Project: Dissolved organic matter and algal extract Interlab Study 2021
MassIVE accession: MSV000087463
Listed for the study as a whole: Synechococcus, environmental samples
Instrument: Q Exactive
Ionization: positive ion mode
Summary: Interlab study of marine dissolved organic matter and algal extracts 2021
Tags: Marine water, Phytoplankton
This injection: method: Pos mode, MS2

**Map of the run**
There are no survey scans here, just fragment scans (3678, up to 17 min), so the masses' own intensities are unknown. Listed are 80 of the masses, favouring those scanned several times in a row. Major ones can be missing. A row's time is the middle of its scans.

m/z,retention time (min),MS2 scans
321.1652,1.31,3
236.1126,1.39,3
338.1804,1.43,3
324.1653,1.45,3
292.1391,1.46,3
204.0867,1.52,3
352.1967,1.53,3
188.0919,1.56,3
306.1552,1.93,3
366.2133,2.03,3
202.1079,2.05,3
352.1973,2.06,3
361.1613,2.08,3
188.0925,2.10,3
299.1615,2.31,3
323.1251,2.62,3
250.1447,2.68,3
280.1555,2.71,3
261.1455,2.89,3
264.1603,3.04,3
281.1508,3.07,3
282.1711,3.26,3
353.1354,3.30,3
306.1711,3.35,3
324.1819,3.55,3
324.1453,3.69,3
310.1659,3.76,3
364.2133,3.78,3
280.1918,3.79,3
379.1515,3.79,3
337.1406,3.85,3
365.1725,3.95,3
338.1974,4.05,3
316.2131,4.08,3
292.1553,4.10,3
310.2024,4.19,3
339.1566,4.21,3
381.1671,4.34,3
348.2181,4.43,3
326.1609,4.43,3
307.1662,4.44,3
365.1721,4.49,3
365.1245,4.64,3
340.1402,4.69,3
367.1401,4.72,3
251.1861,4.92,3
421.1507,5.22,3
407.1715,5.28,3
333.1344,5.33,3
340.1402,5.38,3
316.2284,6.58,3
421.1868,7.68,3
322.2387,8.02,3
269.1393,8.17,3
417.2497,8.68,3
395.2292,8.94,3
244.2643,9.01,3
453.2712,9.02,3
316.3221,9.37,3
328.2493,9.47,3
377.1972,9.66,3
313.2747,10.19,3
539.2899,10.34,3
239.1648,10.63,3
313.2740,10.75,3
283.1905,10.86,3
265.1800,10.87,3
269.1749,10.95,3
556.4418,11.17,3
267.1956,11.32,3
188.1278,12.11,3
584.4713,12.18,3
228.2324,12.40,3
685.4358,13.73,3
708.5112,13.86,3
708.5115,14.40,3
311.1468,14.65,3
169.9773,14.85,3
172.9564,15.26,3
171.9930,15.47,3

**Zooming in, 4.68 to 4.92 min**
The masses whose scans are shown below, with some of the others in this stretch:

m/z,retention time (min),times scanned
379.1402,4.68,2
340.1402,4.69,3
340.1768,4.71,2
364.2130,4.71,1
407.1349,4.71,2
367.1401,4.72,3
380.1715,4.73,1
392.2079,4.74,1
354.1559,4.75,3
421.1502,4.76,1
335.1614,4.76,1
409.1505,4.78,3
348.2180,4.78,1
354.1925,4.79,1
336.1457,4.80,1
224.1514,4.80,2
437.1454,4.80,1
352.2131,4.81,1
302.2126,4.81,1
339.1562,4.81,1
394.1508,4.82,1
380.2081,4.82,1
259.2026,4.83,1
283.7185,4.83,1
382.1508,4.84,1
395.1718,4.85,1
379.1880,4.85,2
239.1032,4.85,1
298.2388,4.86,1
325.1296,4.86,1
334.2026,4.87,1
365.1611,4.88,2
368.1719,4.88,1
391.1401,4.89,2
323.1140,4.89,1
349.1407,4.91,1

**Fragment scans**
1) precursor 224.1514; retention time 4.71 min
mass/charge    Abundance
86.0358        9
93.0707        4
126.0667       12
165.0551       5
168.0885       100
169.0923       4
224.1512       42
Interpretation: Likely formula C10H17N5O ([M+H]+, ion C10H18N5O+). Confidence 0.97.
Possible structures for C10H17N5O [M+H]+ (probability): CC(C)(C)Nc1nc(NC2CC2)nc(=O)[nH]1 0.49; C=CCOc1nc(N)nc(NC(C)(C)C)n1 (in silico) 0.04; none of these 0.47
Peak formulas, by exact mass: 224.1512 C10H18N5O+ (precursor); 168.0885 C6H10N5O+; 126.0667 C5H8N3O+

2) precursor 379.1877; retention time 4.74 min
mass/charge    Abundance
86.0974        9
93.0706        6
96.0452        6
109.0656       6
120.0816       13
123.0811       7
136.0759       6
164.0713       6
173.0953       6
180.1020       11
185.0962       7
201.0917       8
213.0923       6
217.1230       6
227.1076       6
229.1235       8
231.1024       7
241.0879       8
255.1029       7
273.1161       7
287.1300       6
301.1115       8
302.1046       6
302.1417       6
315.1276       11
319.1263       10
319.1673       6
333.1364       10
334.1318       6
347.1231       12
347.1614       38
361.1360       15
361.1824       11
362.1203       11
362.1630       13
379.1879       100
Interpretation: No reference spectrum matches. Formula: undetermined. Neutral losses: NH3 to 362.1630, CH4O to 347.1614, C2H7N to 334.1318, C2H4O2 to 319.1673. Fragments with one fitting formula: 120.0816 C8H10N+, 93.0706 C7H9+, 86.0974 C5H12N+.

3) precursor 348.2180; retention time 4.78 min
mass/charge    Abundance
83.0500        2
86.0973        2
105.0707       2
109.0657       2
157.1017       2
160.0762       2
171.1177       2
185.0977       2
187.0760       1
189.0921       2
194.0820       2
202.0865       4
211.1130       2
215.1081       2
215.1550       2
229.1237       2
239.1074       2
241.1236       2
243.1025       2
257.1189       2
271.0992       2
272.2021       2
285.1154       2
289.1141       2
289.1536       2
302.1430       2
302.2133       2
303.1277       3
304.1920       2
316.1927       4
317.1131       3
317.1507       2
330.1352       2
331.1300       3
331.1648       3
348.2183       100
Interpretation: Ion formula C20H30NO4+; adduct and structure open. Confidence 0.96.
Peak formulas, by exact mass: 348.2183 C20H30NO4+ (precursor); 316.1927 C19H26NO3+; 304.1920 C18H26NO3+; 302.2133 C19H28NO2+; 272.2021 C18H26NO+; 229.1237 C15H17O2+; 215.1081 C14H15O2+; 202.0865 C12H12NO2+; 194.0820 C10H12NO3+; 189.0921 C12H13O2+; 187.0760 C12H11O2+; 185.0977 C13H13O+; 171.1177 C13H15+; 160.0762 C10H10NO+; 157.1017 C12H13+; 109.0657 C7H9O+; 105.0707 C8H9+; 86.0973 C5H12N+; 83.0500 C5H7O+

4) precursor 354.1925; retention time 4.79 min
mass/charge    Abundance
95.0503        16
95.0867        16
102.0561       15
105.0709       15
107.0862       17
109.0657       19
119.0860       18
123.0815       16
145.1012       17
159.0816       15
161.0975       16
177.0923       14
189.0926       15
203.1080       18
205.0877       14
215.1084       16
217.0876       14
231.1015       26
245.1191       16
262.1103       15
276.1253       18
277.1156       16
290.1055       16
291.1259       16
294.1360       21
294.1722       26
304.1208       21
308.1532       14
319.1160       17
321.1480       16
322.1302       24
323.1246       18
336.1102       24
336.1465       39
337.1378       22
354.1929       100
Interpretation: Probably not a sample metabolite as such: calcium adduct ion, CaC12H32N3O6+. Confidence 0.63.

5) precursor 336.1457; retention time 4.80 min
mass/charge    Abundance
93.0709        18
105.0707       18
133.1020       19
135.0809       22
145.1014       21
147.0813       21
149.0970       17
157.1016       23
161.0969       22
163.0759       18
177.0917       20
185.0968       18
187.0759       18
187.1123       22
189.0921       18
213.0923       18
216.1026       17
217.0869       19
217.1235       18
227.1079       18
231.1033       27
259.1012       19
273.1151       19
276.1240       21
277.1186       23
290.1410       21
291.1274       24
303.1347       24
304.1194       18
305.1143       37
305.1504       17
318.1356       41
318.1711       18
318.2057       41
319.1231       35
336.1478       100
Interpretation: Ion formula C17H22NO6+; adduct and structure open. Another ion of the same compound would help confirm this. Confidence 0.90.
Peak formulas, by exact mass: 336.1478 C17H22NO6+ (precursor); 318.1356 C17H20NO5+; 304.1194 C16H18NO5+; 290.1410 C16H20NO4+; 276.1240 C15H18NO4+; 273.1151 C16H17O4+; 231.1033 C14H15O3+; 227.1079 C15H15O2+; 217.1235 C14H17O2+; 217.0869 C13H13O3+; 216.1026 C13H14NO2+; 213.0923 C14H13O2+; 189.0921 C12H13O2+; 187.1123 C13H15O+; 187.0759 C12H11O2+; 185.0968 C13H13O+; 177.0917 C11H13O2+; 163.0759 C10H11O2+; 161.0969 C11H13O+; 157.1016 C12H13+; 149.0970 C10H13O+; 147.0813 C10H11O+; 145.1014 C11H13+; 135.0809 C9H11O+; 105.0707 C8H9+; 93.0709 C7H9+

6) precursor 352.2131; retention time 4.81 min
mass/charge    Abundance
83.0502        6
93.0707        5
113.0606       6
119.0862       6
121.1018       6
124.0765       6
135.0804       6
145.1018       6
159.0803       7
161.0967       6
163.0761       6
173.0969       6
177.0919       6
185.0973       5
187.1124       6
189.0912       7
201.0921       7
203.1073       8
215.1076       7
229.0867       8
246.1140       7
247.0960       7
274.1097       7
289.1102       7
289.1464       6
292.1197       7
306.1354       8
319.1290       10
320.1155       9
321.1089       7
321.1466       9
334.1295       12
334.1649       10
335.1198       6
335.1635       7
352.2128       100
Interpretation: Tentative composition C19H30NO5+.

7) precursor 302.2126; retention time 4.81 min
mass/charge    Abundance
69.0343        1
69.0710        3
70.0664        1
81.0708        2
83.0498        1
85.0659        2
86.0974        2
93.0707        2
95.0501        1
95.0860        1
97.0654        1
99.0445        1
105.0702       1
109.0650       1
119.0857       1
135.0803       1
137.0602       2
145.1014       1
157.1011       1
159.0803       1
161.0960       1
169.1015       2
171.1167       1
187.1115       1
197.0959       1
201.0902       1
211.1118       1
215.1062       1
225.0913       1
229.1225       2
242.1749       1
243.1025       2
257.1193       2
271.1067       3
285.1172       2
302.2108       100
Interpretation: Tentative composition C19H28NO2+. This scan alone may not settle the call. Confidence 0.71.
Peak formulas, by exact mass: 302.2108 C19H28NO2+ (precursor); 229.1225 C15H17O2+; 215.1062 C14H15O2+; 187.1115 C13H15O+; 171.1167 C13H15+; 169.1015 C13H13+; 161.0960 C11H13O+; 159.0803 C11H11O+; 157.1011 C12H13+; 145.1014 C11H13+; 137.0602 C8H9O2+; 135.0803 C9H11O+; 119.0857 C9H11+; 109.0650 C7H9O+; 105.0702 C8H9+; 99.0445 C5H7O2+; 97.0654 C6H9O+; 95.0860 C7H11+; 95.0501 C6H7O+; 93.0707 C7H9+; 85.0659 C5H9O+; 83.0498 C5H7O+; 81.0708 C6H9+; 69.0710 C5H9+; 69.0343 C4H5O+

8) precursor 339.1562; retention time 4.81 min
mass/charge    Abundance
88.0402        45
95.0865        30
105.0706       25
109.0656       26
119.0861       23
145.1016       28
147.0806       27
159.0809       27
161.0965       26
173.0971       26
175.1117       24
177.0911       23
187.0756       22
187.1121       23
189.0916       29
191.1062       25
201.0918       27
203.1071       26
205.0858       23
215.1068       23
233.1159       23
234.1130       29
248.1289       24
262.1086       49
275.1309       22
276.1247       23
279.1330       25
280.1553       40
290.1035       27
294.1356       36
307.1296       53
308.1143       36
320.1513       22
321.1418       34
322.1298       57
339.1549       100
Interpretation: Tentative composition C16H23N2O6+. Confidence 0.72.
Peak formulas, by exact mass: 339.1549 C16H23N2O6+ (precursor); 322.1298 C16H20NO6+; 308.1143 C15H18NO6+; 307.1296 C15H19N2O5+; 294.1356 C15H20NO5+; 290.1035 C15H16NO5+; 280.1553 C15H22NO4+; 276.1247 C15H18NO4+; 262.1086 C14H16NO4+; 248.1289 C14H18NO3+; 234.1130 C13H16NO3+; 233.1159 C9H17N2O5+; 215.1068 C14H15O2+; 205.0858 C12H13O3+; 203.1071 C13H15O2+; 201.0918 C13H13O2+; 191.1062 C12H15O2+; 189.0916 C12H13O2+; 187.1121 C13H15O+; 187.0756 C12H11O2+; 177.0911 C11H13O2+; 175.1117 C12H15O+; 173.0971 C12H13O+; 161.0965 C11H13O+; 159.0809 C11H11O+; 147.0806 C10H11O+; 145.1016 C11H13+; 119.0861 C9H11+; 109.0656 C7H9O+; 105.0706 C8H9+; 95.0865 C7H11+; 88.0402 C3H6NO2+

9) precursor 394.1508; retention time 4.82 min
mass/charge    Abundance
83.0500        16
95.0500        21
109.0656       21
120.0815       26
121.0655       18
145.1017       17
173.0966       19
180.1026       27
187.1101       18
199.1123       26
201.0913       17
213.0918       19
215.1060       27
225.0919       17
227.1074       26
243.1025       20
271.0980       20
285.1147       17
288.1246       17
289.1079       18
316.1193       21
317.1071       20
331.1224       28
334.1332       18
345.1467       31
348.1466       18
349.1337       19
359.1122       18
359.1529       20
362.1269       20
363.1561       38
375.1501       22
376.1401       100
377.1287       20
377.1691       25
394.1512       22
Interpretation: Tentative composition C19H24NO8+. Another ion of the same compound would help confirm this. Confidence 0.87.
Peak formulas, by exact mass: 394.1512 C19H24NO8+ (precursor); 376.1401 C19H22NO7+; 362.1269 C18H20NO7+; 359.1122 C19H19O7+; 348.1466 C18H22NO6+; 316.1193 C17H18NO5+; 289.1079 C16H17O5+; 288.1246 C16H18NO4+; 285.1147 C17H17O4+; 271.0980 C16H15O4+; 243.1025 C15H15O3+; 227.1074 C15H15O2+; 225.0919 C15H13O2+; 213.0918 C14H13O2+; 201.0913 C13H13O2+; 199.1123 C14H15O+; 180.1026 C10H14NO2+; 173.0966 C12H13O+; 145.1017 C11H13+; 121.0655 C8H9O+; 109.0656 C7H9O+; 95.0500 C6H7O+; 83.0500 C5H7O+

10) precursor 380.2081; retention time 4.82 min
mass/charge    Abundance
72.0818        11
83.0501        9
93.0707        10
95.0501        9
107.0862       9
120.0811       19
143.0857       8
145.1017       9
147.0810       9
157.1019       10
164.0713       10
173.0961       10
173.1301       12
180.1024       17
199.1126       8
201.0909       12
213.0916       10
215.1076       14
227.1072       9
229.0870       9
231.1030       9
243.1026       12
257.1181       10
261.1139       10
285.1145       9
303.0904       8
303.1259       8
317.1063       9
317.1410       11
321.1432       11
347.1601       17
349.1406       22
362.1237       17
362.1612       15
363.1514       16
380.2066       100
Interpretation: Tentative composition C20H30NO6+. Confidence 0.57.
Peak formulas, by exact mass: 380.2066 C20H30NO6+ (precursor); 317.1410 C18H21O5+; 303.1259 C17H19O5+; 285.1145 C17H17O4+; 261.1139 C15H17O4+; 231.1030 C14H15O3+; 215.1076 C14H15O2+; 201.0909 C13H13O2+; 199.1126 C14H15O+; 180.1024 C10H14NO2+; 173.0961 C12H13O+; 164.0713 C9H10NO2+; 157.1019 C12H13+; 147.0810 C10H11O+; 145.1017 C11H13+; 143.0857 C11H11+; 107.0862 C8H11+; 95.0501 C6H7O+; 93.0707 C7H9+; 83.0501 C5H7O+

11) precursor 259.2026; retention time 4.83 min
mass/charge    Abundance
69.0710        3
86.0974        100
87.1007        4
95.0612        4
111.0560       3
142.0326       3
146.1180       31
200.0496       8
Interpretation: [M+H]+ of C13H26N2O3; a weak lead is Leu-leu-ome, COC(=O)C(CC(C)C)NC(=O)C(N)CC(C)C or something close to it. Confidence 0.51.
Peak formulas, by exact mass: 146.1180 C7H16NO2+; 95.0612 C5H7N2+; 86.0974 C5H12N+

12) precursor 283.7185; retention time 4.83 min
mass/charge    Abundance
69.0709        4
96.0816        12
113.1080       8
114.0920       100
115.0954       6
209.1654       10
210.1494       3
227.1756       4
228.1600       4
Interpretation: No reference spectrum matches. Formula: undetermined.

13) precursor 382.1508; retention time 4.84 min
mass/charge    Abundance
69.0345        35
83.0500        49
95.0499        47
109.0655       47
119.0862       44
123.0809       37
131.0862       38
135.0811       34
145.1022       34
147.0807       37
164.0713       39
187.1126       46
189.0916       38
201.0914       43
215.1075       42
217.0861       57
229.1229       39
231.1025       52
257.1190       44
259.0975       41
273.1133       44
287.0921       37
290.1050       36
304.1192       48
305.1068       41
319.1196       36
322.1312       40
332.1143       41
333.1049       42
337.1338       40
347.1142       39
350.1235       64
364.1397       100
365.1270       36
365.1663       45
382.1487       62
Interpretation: Tentative composition C18H24NO8+. Confidence 0.65.
Peak formulas, by exact mass: 382.1487 C18H24NO8+ (precursor); 365.1270 C18H21O8+; 364.1397 C18H22NO7+; 350.1235 C17H20NO7+; 347.1142 C18H19O7+; 332.1143 C17H18NO6+; 322.1312 C16H20NO6+; 319.1196 C17H19O6+; 304.1192 C16H18NO5+; 290.1050 C15H16NO5+; 287.0921 C16H15O5+; 273.1133 C16H17O4+; 259.0975 C15H15O4+; 257.1190 C16H17O3+; 231.1025 C14H15O3+; 229.1229 C15H17O2+; 217.0861 C13H13O3+; 215.1075 C14H15O2+; 201.0914 C13H13O2+; 189.0916 C12H13O2+; 187.1126 C13H15O+; 164.0713 C9H10NO2+; 147.0807 C10H11O+; 145.1022 C11H13+; 135.0811 C9H11O+; 131.0862 C10H11+; 119.0862 C9H11+; 109.0655 C7H9O+; 95.0499 C6H7O+; 83.0500 C5H7O+; 69.0345 C4H5O+

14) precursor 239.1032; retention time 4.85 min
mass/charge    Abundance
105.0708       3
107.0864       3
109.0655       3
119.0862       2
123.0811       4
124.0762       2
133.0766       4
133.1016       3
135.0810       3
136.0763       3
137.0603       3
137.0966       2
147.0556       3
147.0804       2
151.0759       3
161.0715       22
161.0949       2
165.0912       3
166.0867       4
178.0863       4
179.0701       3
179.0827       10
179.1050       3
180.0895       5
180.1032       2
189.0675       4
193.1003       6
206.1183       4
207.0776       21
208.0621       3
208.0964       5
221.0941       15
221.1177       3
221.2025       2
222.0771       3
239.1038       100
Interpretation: Likely formula C11H14N2O4 ([M+H]+, ion C11H15N2O4+). Confidence 0.94.
Possible structures for C11H14N2O4 [M+H]+ (probability): 3-[5-(3-methoxy-3-oxopropyl)pyrazin-2-yl]propanoic acid, COC(=O)CCc1cnc(CCC(=O)O)cn1 0.17; none of these 0.83
Peak formulas, by exact mass: 239.1038 C11H15N2O4+ (precursor); 222.0771 C11H12NO4+; 221.0941 C11H13N2O3+; 208.0621 C10H10NO4+; 207.0776 C10H11N2O3+; 189.0675 C10H9N2O2+; 180.1032 C10H14NO2+; 180.0895 C9H12N2O2+•; 179.0827 C9H11N2O2+; 179.0701 C10H11O3+; 178.0863 C10H12NO2+; 166.0867 C9H12NO2+; 165.0912 C10H13O2+; 161.0715 C9H9N2O+; 151.0759 C9H11O2+; 147.0804 C10H11O+; 147.0556 C8H7N2O+; 137.0966 C9H13O+; 137.0603 C8H9O2+; 136.0763 C8H10NO+; 135.0810 C9H11O+; 133.0766 C8H9N2+; 124.0762 C7H10NO+; 119.0862 C9H11+; 109.0655 C7H9O+; 107.0864 C8H11+; 105.0708 C8H9+

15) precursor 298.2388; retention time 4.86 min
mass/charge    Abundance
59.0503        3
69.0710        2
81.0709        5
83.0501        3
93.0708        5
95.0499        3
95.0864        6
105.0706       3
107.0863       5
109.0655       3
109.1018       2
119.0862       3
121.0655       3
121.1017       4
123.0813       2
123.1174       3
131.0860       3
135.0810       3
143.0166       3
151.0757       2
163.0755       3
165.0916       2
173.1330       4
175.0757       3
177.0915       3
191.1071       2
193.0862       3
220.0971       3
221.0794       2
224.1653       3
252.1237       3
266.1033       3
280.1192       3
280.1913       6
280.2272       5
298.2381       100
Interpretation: Tentative composition C17H32NO3+. Confidence 0.84.
Peak formulas, by exact mass: 298.2381 C17H32NO3+ (precursor); 280.2272 C17H30NO2+; 224.1653 C13H22NO2+; 163.0755 C10H11O2+; 151.0757 C9H11O2+; 135.0810 C9H11O+; 131.0860 C10H11+; 123.1174 C9H15+; 121.0655 C8H9O+; 119.0862 C9H11+; 109.1018 C8H13+; 109.0655 C7H9O+; 107.0863 C8H11+; 105.0706 C8H9+; 95.0864 C7H11+; 95.0499 C6H7O+; 93.0708 C7H9+; 83.0501 C5H7O+; 81.0709 C6H9+; 69.0710 C5H9+; 59.0503 C3H7O+

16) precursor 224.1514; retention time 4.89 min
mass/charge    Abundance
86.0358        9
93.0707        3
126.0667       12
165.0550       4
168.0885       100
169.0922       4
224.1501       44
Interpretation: Likely formula C10H17N5O ([M+H]+, ion C10H18N5O+). Confidence 0.98.
Possible structures for C10H17N5O [M+H]+ (probability): CC(C)(C)Nc1nc(NC2CC2)nc(=O)[nH]1 0.49; C=CCOc1nc(N)nc(NC(C)(C)C)n1 (in silico) 0.04; none of these 0.47
Peak formulas, by exact mass: 224.1501 C10H18N5O+ (precursor); 168.0885 C6H10N5O+; 126.0667 C5H8N3O+

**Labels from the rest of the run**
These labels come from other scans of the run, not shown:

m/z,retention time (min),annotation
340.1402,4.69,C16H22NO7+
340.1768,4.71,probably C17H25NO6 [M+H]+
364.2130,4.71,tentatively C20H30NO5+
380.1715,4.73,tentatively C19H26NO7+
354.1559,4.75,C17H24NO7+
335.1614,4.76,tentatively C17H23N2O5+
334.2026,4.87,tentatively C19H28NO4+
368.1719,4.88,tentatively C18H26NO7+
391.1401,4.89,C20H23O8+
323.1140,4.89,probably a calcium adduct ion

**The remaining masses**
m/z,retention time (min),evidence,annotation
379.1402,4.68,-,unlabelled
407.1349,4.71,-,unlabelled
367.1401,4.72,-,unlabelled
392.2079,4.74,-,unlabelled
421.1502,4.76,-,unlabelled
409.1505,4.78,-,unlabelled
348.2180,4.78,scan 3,C20H30NO4+
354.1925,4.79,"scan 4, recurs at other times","probably a calcium adduct ion (perhaps background, or a peak's tail)"
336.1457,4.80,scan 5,probably C17H22NO6+
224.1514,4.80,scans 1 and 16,probably C10H17N5O [M+H]+
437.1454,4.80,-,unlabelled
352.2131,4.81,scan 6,tentatively C19H30NO5+
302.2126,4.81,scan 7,tentatively C19H28NO2+
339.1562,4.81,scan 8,tentatively C16H23N2O6+
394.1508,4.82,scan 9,tentatively C19H24NO8+
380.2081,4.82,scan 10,tentatively C20H30NO6+
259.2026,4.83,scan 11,"tentatively Leu-leu-ome or an isomer, C13H26N2O3 [M+H]+"
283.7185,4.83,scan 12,unlabelled
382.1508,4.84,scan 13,tentatively C18H24NO8+
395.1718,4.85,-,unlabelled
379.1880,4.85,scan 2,unlabelled
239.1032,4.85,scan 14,probably C11H14N2O4 [M+H]+
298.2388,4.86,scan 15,tentatively C17H32NO3+
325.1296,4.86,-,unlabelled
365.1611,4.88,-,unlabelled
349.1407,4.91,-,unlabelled